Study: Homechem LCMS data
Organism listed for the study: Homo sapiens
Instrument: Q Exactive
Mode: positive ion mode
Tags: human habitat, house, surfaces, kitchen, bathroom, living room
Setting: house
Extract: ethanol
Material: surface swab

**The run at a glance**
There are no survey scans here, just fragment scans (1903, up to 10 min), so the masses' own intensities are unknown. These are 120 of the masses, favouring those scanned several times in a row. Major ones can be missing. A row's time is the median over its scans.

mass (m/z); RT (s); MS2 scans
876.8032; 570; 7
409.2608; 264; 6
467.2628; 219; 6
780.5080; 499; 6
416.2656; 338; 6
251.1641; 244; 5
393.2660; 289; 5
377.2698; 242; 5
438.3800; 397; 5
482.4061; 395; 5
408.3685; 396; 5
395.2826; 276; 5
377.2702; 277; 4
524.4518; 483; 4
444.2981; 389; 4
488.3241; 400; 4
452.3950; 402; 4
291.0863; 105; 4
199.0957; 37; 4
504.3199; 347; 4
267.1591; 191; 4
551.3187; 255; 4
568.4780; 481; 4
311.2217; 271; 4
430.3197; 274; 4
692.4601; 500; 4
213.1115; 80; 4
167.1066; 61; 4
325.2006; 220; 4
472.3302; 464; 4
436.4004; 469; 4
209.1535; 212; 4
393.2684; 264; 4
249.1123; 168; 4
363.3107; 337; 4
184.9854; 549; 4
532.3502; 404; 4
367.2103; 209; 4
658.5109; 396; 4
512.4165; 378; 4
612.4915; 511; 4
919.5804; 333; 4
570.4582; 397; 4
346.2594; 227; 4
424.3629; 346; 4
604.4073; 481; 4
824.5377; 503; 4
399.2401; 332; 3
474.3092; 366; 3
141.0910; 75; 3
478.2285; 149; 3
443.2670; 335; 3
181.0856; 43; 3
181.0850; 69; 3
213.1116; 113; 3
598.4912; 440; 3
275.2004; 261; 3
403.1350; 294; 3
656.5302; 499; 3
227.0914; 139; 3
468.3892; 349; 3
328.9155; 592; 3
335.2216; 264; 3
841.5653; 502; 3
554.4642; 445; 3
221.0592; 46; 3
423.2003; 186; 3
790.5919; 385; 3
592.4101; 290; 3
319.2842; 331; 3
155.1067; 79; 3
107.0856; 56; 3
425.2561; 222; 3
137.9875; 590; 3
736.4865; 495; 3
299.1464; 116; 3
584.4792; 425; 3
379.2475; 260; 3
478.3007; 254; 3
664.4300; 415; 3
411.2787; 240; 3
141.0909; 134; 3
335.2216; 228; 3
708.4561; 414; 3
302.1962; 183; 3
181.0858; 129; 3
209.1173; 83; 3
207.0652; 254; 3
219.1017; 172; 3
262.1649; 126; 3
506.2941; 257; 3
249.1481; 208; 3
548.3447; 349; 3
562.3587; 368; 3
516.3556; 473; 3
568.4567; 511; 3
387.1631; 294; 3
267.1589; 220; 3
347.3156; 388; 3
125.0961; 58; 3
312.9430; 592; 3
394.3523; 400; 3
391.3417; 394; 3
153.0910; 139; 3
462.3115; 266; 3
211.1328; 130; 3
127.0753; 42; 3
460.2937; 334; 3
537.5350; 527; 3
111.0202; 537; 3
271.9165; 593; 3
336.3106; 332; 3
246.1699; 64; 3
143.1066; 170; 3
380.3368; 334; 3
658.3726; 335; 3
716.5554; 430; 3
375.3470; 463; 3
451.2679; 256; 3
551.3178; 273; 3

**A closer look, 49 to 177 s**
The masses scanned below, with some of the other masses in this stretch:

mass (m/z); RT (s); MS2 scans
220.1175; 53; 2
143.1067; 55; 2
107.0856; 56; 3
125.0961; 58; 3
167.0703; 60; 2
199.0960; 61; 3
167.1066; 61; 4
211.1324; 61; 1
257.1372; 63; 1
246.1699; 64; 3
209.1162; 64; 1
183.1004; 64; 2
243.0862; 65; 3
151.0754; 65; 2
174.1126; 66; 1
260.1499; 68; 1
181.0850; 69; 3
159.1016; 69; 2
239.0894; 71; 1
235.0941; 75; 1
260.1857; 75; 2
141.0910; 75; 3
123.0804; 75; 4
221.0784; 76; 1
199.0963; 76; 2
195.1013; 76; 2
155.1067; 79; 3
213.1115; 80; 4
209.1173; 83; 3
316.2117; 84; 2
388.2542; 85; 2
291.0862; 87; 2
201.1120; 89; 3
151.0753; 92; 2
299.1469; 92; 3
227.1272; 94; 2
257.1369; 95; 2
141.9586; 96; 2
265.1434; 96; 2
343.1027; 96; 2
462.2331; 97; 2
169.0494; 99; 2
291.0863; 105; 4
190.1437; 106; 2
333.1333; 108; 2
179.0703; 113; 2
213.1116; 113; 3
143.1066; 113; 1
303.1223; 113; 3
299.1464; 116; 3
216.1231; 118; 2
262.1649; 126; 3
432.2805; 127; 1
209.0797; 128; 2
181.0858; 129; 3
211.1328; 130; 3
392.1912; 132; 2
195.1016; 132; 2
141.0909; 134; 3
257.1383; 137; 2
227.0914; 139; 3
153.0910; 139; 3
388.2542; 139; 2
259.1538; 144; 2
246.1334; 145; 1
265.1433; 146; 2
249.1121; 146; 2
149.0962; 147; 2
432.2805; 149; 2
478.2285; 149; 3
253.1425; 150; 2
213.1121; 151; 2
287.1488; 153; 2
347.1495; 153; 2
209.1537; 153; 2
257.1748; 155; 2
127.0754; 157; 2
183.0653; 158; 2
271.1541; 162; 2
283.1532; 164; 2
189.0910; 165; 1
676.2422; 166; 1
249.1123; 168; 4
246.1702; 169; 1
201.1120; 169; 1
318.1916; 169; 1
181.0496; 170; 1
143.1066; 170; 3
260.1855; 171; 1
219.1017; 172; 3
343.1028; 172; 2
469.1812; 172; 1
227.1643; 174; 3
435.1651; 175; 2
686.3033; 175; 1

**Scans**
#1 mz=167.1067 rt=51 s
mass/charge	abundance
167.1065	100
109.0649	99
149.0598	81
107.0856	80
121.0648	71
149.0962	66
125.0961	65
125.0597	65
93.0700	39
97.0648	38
Ion formula C10H15O2+; adduct and structure open.
Peak formulas, by exact mass:
  167.1065 precursor
  149.0962 C10H13O+
  125.0961 C8H13O+
  125.0597 C7H9O2+
  121.0648 C8H9O+
  109.0649 C7H9O+
  107.0856 C8H11+
  97.0648 C6H9O+
  93.0700 C7H9+

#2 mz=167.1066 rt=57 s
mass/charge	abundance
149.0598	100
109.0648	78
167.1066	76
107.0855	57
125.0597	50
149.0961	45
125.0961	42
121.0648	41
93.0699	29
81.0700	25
Ion C10H15O2+, likely [M+H]+ of C10H14O2; structure open.
Peak formulas, by exact mass:
  167.1066 precursor
  149.0961 C10H13O+
  125.0961 C8H13O+
  125.0597 C7H9O2+
  121.0648 C8H9O+
  109.0648 C7H9O+
  107.0855 C8H11+
  93.0699 C7H9+
  81.0700 C6H9+

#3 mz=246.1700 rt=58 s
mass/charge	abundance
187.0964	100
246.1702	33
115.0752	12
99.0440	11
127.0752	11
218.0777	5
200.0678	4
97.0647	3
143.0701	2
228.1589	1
Tentative composition C12H24NO4+.
Peak formulas, by exact mass:
  246.1702 precursor
  187.0964 C9H15O4+
  127.0752 C7H11O2+
  115.0752 C6H11O2+
  99.0440 C5H7O2+

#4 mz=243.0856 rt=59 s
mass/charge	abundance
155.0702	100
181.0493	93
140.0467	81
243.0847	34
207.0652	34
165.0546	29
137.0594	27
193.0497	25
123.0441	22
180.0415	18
Tentatively 2,3-dihydroxy-1-(4-hydroxy-3,5-dimethoxyphenyl)propan-1-one, COc1cc(C(=O)C(O)CO)cc(OC)c1O (C11H14O6, [M+H]+). A better scan would help confirm this.
Possible structures for C11H14O6 [M+H]+ (probability):
  2,3-dihydroxy-1-(4-hydroxy-3,5-dimethoxyphenyl)propan-1-one, COc1cc(C(=O)C(O)CO)cc(OC)c1O 0.50
  methyl 2-hydroxy-2-(4-hydroxy-3,5-dimethoxyphenyl)acetate, COC(=O)C(O)c1cc(OC)c(O)c(OC)c1 0.03
  other 0.47
Peak formulas, by exact mass:
  243.0847 precursor
  207.0652 C11H11O4+
  193.0497 C10H9O4+
  181.0493 C9H9O4+
  180.0415 C9H8O4+•
  165.0546 C9H9O3+
  155.0702 C8H11O3+
  140.0467 C7H8O3+•
  137.0594 C8H9O2+
  123.0441 C7H7O2+

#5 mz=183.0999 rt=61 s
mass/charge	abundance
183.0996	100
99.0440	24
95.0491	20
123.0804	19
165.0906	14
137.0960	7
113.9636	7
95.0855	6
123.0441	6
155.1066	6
Low-mass fragments fit 155.1066 C9H15O2+, 137.0960 C9H13O+, 123.0804 C8H11O+, 123.0441 C7H7O2+, 99.0440 C5H7O2+, 95.0855 C7H11+, 95.0491 C6H7O+.

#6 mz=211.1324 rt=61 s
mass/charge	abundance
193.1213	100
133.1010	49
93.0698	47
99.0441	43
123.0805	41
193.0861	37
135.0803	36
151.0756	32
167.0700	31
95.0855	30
Ion C12H19O3+, likely [M+H]+ of C12H18O3; structure open.
Possible structures for C12H18O3 [M+H]+ (probability):
  Jasmonic acid, CCC=CCC1C(=O)CCC1CC(=O)O 0.17
  [(2E,5Z,7E)-9-hydroxy-7-methylnona-2,5,7-trienyl] acetate, CC(=O)OCC=CCC=CC(C)=CCO 0.04
  other 0.79
Peak formulas, by exact mass:
  193.1213 C12H17O2+
  167.0700 C9H11O3+
  151.0756 C9H11O2+
  135.0803 C9H11O+
  133.1010 C10H13+
  123.0805 C8H11O+
  99.0441 C5H7O2+
  95.0855 C7H11+
  93.0698 C7H9+

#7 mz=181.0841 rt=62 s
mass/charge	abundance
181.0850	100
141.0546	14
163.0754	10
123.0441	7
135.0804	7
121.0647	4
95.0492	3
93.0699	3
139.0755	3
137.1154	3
Ion formula C10H13O3+; adduct and structure open.
Peak formulas, by exact mass:
  181.0850 precursor
  163.0754 C10H11O2+
  141.0546 C7H9O3+
  139.0755 C8H11O2+
  135.0804 C9H11O+
  123.0441 C7H7O2+
  121.0647 C8H9O+
  95.0492 C6H7O+
  93.0699 C7H9+

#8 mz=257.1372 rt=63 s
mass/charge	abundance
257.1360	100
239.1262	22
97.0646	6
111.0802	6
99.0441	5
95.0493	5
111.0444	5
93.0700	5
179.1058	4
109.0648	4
Mass differences fit H2O to 239.1262, C6H10O4 to 111.0802. Low-mass fragments fit 111.0802 C7H11O+, 111.0444 C6H7O2+, 109.0648 C7H9O+, 99.0441 C5H7O2+, 97.0646 C6H9O+, 95.0493 C6H7O+, 93.0700 C7H9+.

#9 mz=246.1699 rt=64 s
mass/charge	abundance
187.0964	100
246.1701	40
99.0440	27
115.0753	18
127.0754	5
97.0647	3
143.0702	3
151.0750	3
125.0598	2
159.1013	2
Tentative composition C12H24NO4+.
Peak formulas, by exact mass:
  246.1701 precursor
  187.0964 C9H15O4+
  127.0754 C7H11O2+
  115.0753 C6H11O2+
  99.0440 C5H7O2+

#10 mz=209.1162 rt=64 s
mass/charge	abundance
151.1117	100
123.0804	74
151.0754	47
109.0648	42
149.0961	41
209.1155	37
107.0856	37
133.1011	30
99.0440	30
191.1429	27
Tentative composition C12H17O3+. A better scan would help confirm this.
Peak formulas, by exact mass:
  209.1155 precursor
  151.1117 C10H15O+
  151.0754 C9H11O2+
  149.0961 C10H13O+
  133.1011 C10H13+
  123.0804 C8H11O+
  109.0648 C7H9O+
  107.0856 C8H11+
  99.0440 C5H7O2+

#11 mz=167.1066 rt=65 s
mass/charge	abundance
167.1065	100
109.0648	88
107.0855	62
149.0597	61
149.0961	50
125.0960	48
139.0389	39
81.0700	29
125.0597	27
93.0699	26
Ion formula C10H15O2+; adduct and structure open.
Peak formulas, by exact mass:
  167.1065 precursor
  149.0961 C10H13O+
  125.0960 C8H13O+
  125.0597 C7H9O2+
  109.0648 C7H9O+
  107.0855 C8H11+
  93.0699 C7H9+
  81.0700 C6H9+

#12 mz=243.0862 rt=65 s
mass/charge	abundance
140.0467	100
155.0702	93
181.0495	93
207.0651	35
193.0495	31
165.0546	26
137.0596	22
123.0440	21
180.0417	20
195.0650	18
Ion C11H15O6+, likely [M+H]+ of C11H14O6; structure open.
Possible structures for C11H14O6 [M+H]+ (probability):
  2,3-dihydroxy-1-(4-hydroxy-3,5-dimethoxyphenyl)propan-1-one, COc1cc(C(=O)C(O)CO)cc(OC)c1O 0.48
  methyl 2-hydroxy-2-(4-hydroxy-3,5-dimethoxyphenyl)acetate, COC(=O)C(O)c1cc(OC)c(O)c(OC)c1 0.04
  other 0.48
Peak formulas, by exact mass:
  207.0651 C11H11O4+
  195.0650 C10H11O4+
  193.0495 C10H9O4+
  181.0495 C9H9O4+
  180.0417 C9H8O4+•
  165.0546 C9H9O3+
  155.0702 C8H11O3+
  140.0467 C7H8O3+•
  137.0596 C8H9O2+
  123.0440 C7H7O2+

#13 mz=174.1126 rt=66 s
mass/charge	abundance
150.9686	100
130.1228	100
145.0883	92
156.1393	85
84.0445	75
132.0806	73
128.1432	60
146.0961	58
Ion C8H16NO3+, likely [M+H]+ of C8H15NO3; structure open.

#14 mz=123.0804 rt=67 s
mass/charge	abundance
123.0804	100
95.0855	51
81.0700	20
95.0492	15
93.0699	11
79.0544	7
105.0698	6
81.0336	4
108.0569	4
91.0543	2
Ion formula C8H11O+; adduct and structure open.
Peak formulas, by exact mass:
  123.0804 precursor
  105.0698 C8H9+
  95.0855 C7H11+
  95.0492 C6H7O+
  93.0699 C7H9+
  81.0700 C6H9+
  81.0336 C5H5O+
  79.0544 C6H7+

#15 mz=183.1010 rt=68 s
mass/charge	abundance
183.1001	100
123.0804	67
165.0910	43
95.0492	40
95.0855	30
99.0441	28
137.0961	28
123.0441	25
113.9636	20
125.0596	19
Ion formula C10H15O3+; adduct and structure open.
Peak formulas, by exact mass:
  183.1001 precursor
  165.0910 C10H13O2+
  137.0961 C9H13O+
  125.0596 C7H9O2+
  123.0804 C8H11O+
  123.0441 C7H7O2+
  99.0441 C5H7O2+
  95.0855 C7H11+
  95.0492 C6H7O+

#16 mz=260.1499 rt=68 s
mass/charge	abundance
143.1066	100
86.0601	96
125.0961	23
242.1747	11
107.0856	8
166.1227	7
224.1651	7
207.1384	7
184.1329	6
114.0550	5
Tentative composition C12H22NO5+.
Peak formulas, by exact mass:
  184.1329 C10H18NO2+
  166.1227 C10H16NO+
  143.1066 C8H15O2+
  125.0961 C8H13O+
  114.0550 C5H8NO2+
  107.0856 C8H11+
  86.0601 C4H8NO+

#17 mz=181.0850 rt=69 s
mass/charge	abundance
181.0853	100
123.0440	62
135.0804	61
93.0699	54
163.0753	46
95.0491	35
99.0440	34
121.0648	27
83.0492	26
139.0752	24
Tentative composition C10H13O3+. A better scan would help confirm this.
Peak formulas, by exact mass:
  181.0853 precursor
  163.0753 C10H11O2+
  139.0752 C8H11O2+
  135.0804 C9H11O+
  123.0440 C7H7O2+
  121.0648 C8H9O+
  99.0440 C5H7O2+
  95.0491 C6H7O+
  93.0699 C7H9+
  83.0492 C5H7O+

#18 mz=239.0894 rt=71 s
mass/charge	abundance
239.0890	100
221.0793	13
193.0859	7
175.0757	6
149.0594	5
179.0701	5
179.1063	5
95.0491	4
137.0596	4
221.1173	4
Ion C10H16NaO5+, likely [M+Na]+ of C10H16O5; structure open. A better scan would help confirm this.
Peak formulas, by exact mass:
  239.0890 precursor
  221.0793 C10H14NaO4+
  179.0701 C10H11O3+
  149.0594 C9H9O2+
  137.0596 C8H9O2+
  95.0491 C6H7O+

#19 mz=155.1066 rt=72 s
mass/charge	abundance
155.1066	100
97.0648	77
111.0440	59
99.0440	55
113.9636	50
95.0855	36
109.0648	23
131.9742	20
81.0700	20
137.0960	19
Ion C9H15O2+, likely [M+H]+ of C9H14O2; structure open.
Peak formulas, by exact mass:
  155.1066 precursor
  137.0960 C9H13O+
  111.0440 C6H7O2+
  109.0648 C7H9O+
  99.0440 C5H7O2+
  97.0648 C6H9O+
  95.0855 C7H11+
  81.0700 C6H9+

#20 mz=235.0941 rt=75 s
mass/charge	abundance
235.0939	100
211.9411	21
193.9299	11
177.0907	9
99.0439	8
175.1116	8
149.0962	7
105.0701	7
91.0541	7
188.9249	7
Ion formula C11H16NaO4+; adduct and structure open. This ion alone may not settle the call.
Peak formulas, by exact mass:
  235.0939 precursor
  177.0907 C11H13O2+
  149.0962 C10H13O+
  105.0701 C8H9+
  99.0439 C5H7O2+
  91.0541 C7H7+

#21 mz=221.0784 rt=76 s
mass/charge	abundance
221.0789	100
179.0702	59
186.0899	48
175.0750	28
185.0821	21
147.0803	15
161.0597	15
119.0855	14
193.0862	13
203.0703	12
Ion C10H14NaO4+, likely [M+Na]+ of C10H14O4; structure open.
Peak formulas, by exact mass:
  221.0789 precursor
  179.0702 C10H11O3+
  161.0597 C10H9O2+
  147.0803 C10H11O+
  119.0855 C9H11+

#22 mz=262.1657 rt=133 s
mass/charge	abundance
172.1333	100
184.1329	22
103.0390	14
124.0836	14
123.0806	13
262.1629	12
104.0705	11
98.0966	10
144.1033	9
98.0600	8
Tentative composition C12H24NO5+. A better scan would help confirm this.
Peak formulas, by exact mass:
  262.1629 precursor
  184.1329 C10H18NO2+
  172.1333 C9H18NO2+
  123.0806 C8H11O+
  103.0390 C4H7O3+

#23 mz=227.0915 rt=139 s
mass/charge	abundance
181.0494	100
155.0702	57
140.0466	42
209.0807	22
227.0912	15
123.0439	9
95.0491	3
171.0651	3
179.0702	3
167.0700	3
Tentatively COc1cc(C(=O)CCO)cc(OC)c1O or a related isomer (C11H14O5, [M+H]+).
Possible structures for C11H14O5 [M+H]+ (probability):
  COc1cc(C(=O)CCO)cc(OC)c1O 0.40
  other 0.60
Peak formulas, by exact mass:
  227.0912 precursor
  209.0807 C11H13O4+
  181.0494 C9H9O4+
  155.0702 C8H11O3+
  140.0466 C7H8O3+•
  123.0439 C7H7O2+

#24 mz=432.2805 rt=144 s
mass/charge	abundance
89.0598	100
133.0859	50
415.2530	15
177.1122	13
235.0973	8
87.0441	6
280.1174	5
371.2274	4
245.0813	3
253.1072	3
Likely Nonaethylene glycol, OCCOCCOCCOCCOCCOCCOCCOCCOCCO (C18H38O10, [M+NH4]+).
Possible structures for C18H38O10 [M+NH4]+ (probability):
  Nonaethylene glycol, OCCOCCOCCOCCOCCOCCOCCOCCOCCO 0.87
  other 0.13
Peak formulas, by exact mass:
  415.2530 C18H39O10+
  371.2274 C16H35O9+ (*OCCOCCOCCOCCOCCOCCOCCOCCO)
  235.0973 C13H15O4+
  177.1122 C8H17O4+ (*CCOCCOCCOCCO)
  133.0859 C6H13O3+ (*CCOCCOCCO)
  89.0598 C4H9O2+ (*CCOCCO)
  87.0441 C4H7O2+

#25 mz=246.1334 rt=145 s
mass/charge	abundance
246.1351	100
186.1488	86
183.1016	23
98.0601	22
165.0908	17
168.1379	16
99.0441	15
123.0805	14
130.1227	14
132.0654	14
Ranked ion formulas (unconfirmed): C11H20NO5+ 0.88. Top candidate: [M+H]+ of C11H19NO5. Under C11H20NO5+: assigned ions: 183.1016 C10H15O3+, 168.1379 C10H18NO+, 165.0908 C10H13O2+, 132.0654 C5H10NO3+, 130.1227 C7H16NO+, 123.0805 C8H11O+, 99.0441 C5H7O2+, 98.0601 C5H8NO+.

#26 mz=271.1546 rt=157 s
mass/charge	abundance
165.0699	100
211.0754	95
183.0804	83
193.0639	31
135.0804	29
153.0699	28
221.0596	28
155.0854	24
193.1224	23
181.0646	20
Ion formula C14H23O5+; adduct and structure open. A better scan would help confirm this.
Peak formulas, by exact mass:
  193.1224 C12H17O2+
  183.0804 C13H11O+
  155.0854 C12H11+
  153.0699 C12H9+
  135.0804 C9H11O+

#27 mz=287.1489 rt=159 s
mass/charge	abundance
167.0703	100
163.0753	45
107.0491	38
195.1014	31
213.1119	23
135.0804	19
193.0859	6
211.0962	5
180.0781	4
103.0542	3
Ion C14H23O6+, likely [M+H]+ of C14H22O6; structure open.
Possible structures for C14H22O6 [M+H]+ (probability):
  COc1cc(CCCO)cc(OC)c1OC(CO)CO 0.14
  other 0.86
Peak formulas, by exact mass:
  213.1119 C11H17O4+
  211.0962 C11H15O4+
  195.1014 C11H15O3+
  193.0859 C11H13O3+
  167.0703 C9H11O3+
  135.0804 C9H11O+
  107.0491 C7H7O+

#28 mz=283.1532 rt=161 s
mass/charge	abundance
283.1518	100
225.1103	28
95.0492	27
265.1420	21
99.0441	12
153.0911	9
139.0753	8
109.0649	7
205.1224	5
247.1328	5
Mass differences fit H2O to 265.1420, 2 H2O to 247.1328. Low-mass fragments fit 109.0649 C7H9O+, 99.0441 C5H7O2+, 95.0492 C6H7O+.

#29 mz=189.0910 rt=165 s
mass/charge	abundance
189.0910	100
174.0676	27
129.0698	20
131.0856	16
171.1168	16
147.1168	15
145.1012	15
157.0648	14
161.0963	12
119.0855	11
Ion formula C12H13O2+; adduct and structure open. A better scan would help confirm this.
Peak formulas, by exact mass:
  189.0910 precursor
  174.0676 C11H10O2+•
  161.0963 C11H13O+
  157.0648 C11H9O+
  145.1012 C11H13+
  131.0856 C10H11+
  129.0698 C10H9+
  119.0855 C9H11+

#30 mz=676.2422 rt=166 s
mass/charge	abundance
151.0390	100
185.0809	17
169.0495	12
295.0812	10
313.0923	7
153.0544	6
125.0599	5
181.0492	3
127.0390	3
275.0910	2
Ion C29H42NO17+, likely [M+NH4]+ of C29H38O17; structure open. Likely class: Tannins.
Peak formulas, by exact mass:
  313.0923 C14H17O8+
  295.0812 C14H15O7+
  185.0809 C9H13O4+
  169.0495 C8H9O4+
  153.0544 C8H9O3+
  151.0390 C8H7O3+
  125.0599 C7H9O2+

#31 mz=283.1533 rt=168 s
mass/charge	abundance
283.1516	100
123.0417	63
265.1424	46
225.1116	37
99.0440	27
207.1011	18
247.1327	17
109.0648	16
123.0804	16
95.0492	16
Mass differences fit H2O to 265.1424, 2 H2O to 247.1327. Low-mass fragments fit 123.0804 C8H11O+, 109.0648 C7H9O+, 99.0440 C5H7O2+, 95.0492 C6H7O+.

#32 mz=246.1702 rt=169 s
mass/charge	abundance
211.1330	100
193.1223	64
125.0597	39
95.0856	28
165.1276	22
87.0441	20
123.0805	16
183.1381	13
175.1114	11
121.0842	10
Ion C12H24NO4+, likely [M+NH4]+ of C12H20O4; structure open.
Peak formulas, by exact mass:
  211.1330 C12H19O3+
  193.1223 C12H17O2+
  183.1381 C11H19O2+
  175.1114 C12H15O+
  165.1276 C11H17O+
  125.0597 C7H9O2+
  123.0805 C8H11O+
  95.0856 C7H11+
  87.0441 C4H7O2+

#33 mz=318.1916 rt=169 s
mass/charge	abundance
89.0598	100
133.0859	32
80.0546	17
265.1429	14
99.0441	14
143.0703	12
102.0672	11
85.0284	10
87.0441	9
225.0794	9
Tentative composition C15H28NO6+. A better scan would help confirm this.
Peak formulas, by exact mass:
  265.1429 C15H21O4+
  143.0703 C7H11O3+
  133.0859 C6H13O3+
  99.0441 C5H7O2+
  89.0598 C4H9O2+
  87.0441 C4H7O2+
  85.0284 C4H5O2+

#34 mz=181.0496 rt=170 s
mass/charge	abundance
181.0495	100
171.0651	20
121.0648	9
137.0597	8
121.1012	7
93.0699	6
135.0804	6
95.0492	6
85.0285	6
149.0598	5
Ion formula C9H9O4+; adduct and structure open.
Peak formulas, by exact mass:
  181.0495 precursor
  137.0597 C8H9O2+
  95.0492 C6H7O+
  93.0699 C7H9+
  85.0285 C4H5O2+

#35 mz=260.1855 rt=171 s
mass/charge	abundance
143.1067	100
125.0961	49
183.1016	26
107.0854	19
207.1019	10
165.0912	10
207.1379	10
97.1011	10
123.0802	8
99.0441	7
Ion C13H26NO4+, likely [M+NH4]+ of C13H22O4; structure open.
Peak formulas, by exact mass:
  207.1379 C13H19O2+
  183.1016 C10H15O3+
  165.0912 C10H13O2+
  143.1067 C8H15O2+
  125.0961 C8H13O+
  123.0802 C8H11O+
  107.0854 C8H11+
  99.0441 C5H7O2+
  97.1011 C7H13+

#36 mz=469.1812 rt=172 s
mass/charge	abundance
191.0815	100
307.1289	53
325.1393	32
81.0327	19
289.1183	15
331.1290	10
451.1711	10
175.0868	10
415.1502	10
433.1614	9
Tentative composition C21H29N2O10+.
Peak formulas, by exact mass:
  451.1711 C21H27N2O9+
  433.1614 C21H25N2O8+
  415.1502 C21H23N2O7+
  331.1290 C17H19N2O5+
  325.1393 C15H21N2O6+
  307.1289 C15H19N2O5+
  289.1183 C15H17N2O4+
  191.0815 C10H11N2O2+
  175.0868 C10H11N2O+
  81.0327 C5H5O+

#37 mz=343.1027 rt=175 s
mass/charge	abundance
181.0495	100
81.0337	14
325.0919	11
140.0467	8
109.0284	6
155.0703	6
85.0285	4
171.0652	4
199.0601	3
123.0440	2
Tentatively COc1cc(C(=O)OCC2OC(O)C(O)C(O)C2O)cc(OC)c1O or a related isomer (C15H20O10, [M+H-H2O]+).
Peak formulas, by exact mass:
  325.0919 C15H17O8+
  181.0495 C9H9O4+
  155.0703 C8H11O3+
  109.0284 C6H5O2+
  85.0285 C4H5O2+
  81.0337 C5H5O+

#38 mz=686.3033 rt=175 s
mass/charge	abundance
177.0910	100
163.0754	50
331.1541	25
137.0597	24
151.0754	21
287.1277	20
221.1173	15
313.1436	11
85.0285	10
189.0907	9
Ion C32H48NO15+, likely [M+NH4]+ of C32H44O15; structure open.
Possible structures for C32H44O15 [M+NH4]+ (probability):
  COc1cc(C2Oc3c(OC)cc(CCCO)cc3C2COC2OC(COC3OC(C)C(O)C(O)C3O)C(O)C(O)C2O)ccc1O 0.18
  COc1cc(C2Oc3c(OC)cc(CCCOC4OC(CO)C(O)C(O)C4O)cc3C2COC2OC(C)C(O)C(O)C2O)ccc1O 0.14
  COc1cc(C2Oc3c(OC)cc(CCCO)cc3C2COC2OC(CO)C(O)C(O)C2O)ccc1OC1OC(C)C(O)C(O)C1O (in silico) 0.06
  other 0.62
Peak formulas, by exact mass:
  331.1541 C19H23O5+
  313.1436 C19H21O4+
  287.1277 C17H19O4+
  221.1173 C13H17O3+
  189.0907 C12H13O2+
  177.0910 C11H13O2+
  163.0754 C10H11O2+
  151.0754 C9H11O2+
  137.0597 C8H9O2+
  85.0285 C4H5O2+

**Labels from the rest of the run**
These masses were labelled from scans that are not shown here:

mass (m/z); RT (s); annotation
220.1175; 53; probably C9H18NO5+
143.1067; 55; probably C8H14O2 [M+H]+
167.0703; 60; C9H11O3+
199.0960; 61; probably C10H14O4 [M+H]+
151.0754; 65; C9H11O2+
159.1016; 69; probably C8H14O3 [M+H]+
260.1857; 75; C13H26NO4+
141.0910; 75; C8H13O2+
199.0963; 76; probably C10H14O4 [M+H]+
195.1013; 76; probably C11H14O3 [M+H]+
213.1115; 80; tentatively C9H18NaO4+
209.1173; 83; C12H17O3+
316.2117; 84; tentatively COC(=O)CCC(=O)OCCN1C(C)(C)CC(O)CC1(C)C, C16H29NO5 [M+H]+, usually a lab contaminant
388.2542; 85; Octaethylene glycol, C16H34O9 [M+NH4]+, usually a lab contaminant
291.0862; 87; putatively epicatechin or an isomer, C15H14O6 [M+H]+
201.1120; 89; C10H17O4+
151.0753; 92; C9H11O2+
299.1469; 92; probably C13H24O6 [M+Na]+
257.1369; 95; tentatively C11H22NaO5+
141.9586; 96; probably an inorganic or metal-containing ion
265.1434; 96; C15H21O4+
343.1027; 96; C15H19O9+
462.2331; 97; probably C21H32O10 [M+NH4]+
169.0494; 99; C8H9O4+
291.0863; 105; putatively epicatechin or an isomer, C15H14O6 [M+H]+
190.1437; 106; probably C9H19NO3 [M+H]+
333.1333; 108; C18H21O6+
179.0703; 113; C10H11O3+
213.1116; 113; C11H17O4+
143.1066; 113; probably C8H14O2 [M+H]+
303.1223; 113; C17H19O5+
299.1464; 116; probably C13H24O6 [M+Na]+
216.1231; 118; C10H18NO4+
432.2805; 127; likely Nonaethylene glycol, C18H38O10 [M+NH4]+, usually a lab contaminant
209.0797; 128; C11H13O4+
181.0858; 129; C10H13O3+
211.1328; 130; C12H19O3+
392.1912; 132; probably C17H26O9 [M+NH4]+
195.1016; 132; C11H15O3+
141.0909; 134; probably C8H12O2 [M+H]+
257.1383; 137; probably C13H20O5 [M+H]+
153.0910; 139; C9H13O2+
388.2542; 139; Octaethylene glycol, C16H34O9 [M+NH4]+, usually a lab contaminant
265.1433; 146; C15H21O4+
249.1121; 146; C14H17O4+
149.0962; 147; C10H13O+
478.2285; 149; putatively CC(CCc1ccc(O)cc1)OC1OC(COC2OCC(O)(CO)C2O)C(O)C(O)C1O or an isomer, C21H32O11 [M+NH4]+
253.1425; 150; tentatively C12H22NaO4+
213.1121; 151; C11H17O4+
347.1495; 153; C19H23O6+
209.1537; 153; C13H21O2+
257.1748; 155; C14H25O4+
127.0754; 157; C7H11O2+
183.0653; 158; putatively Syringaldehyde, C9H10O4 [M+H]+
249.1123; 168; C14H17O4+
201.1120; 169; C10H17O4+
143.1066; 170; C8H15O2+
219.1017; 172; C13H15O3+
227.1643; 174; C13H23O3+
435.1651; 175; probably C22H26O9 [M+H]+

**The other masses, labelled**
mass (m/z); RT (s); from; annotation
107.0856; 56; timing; probably [M+H-2H2O]+ of the molecule that gives 143.1067 (C8H14O2)
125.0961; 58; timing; probably [M+H-H2O]+ of the molecule that gives 143.1067 (C8H14O2)
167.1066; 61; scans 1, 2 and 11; probably C10H14O2 [M+H]+
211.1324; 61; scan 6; probably C12H18O3 [M+H]+
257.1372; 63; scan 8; not assigned
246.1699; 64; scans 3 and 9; tentatively C12H24NO4+
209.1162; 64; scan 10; tentatively C12H17O3+
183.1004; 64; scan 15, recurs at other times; C10H15O3+ (perhaps background, or a peak's tail)
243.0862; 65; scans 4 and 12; tentatively 2,3-dihydroxy-1-(4-hydroxy-3,5-dimethoxyphenyl)propan-1-one, C11H14O6 [M+H]+
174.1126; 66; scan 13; probably C8H15NO3 [M+H]+
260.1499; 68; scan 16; tentatively C12H22NO5+
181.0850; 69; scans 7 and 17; C10H13O3+
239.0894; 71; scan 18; probably C10H16O5 [M+Na]+
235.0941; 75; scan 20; probably C11H16NaO4+
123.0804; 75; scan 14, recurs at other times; C8H11O+ (perhaps background, or a peak's tail)
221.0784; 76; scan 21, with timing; probably [M+Na]+ of the molecule that gives 199.0963 (C10H14O4)
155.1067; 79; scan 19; probably C9H14O2 [M+H]+
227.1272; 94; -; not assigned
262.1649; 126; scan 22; tentatively C12H24NO5+
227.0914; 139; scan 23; tentatively COc1cc(C(=O)CCO)cc(OC)c1O or an isomer, C11H14O5 [M+H]+
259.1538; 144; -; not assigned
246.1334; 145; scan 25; not assigned
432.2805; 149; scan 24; likely Nonaethylene glycol, C18H38O10 [M+NH4]+, usually a lab contaminant
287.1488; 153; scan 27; probably C14H22O6 [M+H]+
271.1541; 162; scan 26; probably C14H23O5+
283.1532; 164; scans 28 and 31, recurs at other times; not assigned (perhaps background, or a peak's tail)
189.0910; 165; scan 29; probably C12H13O2+
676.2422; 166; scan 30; probably C29H38O17 [M+NH4]+
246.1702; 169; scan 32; probably C12H20O4 [M+NH4]+
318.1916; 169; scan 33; tentatively C15H28NO6+
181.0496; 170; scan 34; C9H9O4+
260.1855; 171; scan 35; probably C13H22O4 [M+NH4]+
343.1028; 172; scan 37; tentatively COc1cc(C(=O)OCC2OC(O)C(O)C(O)C2O)cc(OC)c1O or an isomer, C15H20O10 [M+H-H2O]+
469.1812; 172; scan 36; tentatively C21H29N2O10+
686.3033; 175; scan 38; probably C32H44O15 [M+NH4]+

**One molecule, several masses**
- At 55 s, 3 masses probably come from one molecule, C8H14O2: 143.1067 [M+H]+, 125.0961 [M+H-H2O]+ and 107.0856 [M+H-2H2O]+.
- At 76 s, 2 masses probably come from one molecule, C10H14O4: 199.0963 [M+H]+ and 221.0784 [M+Na]+.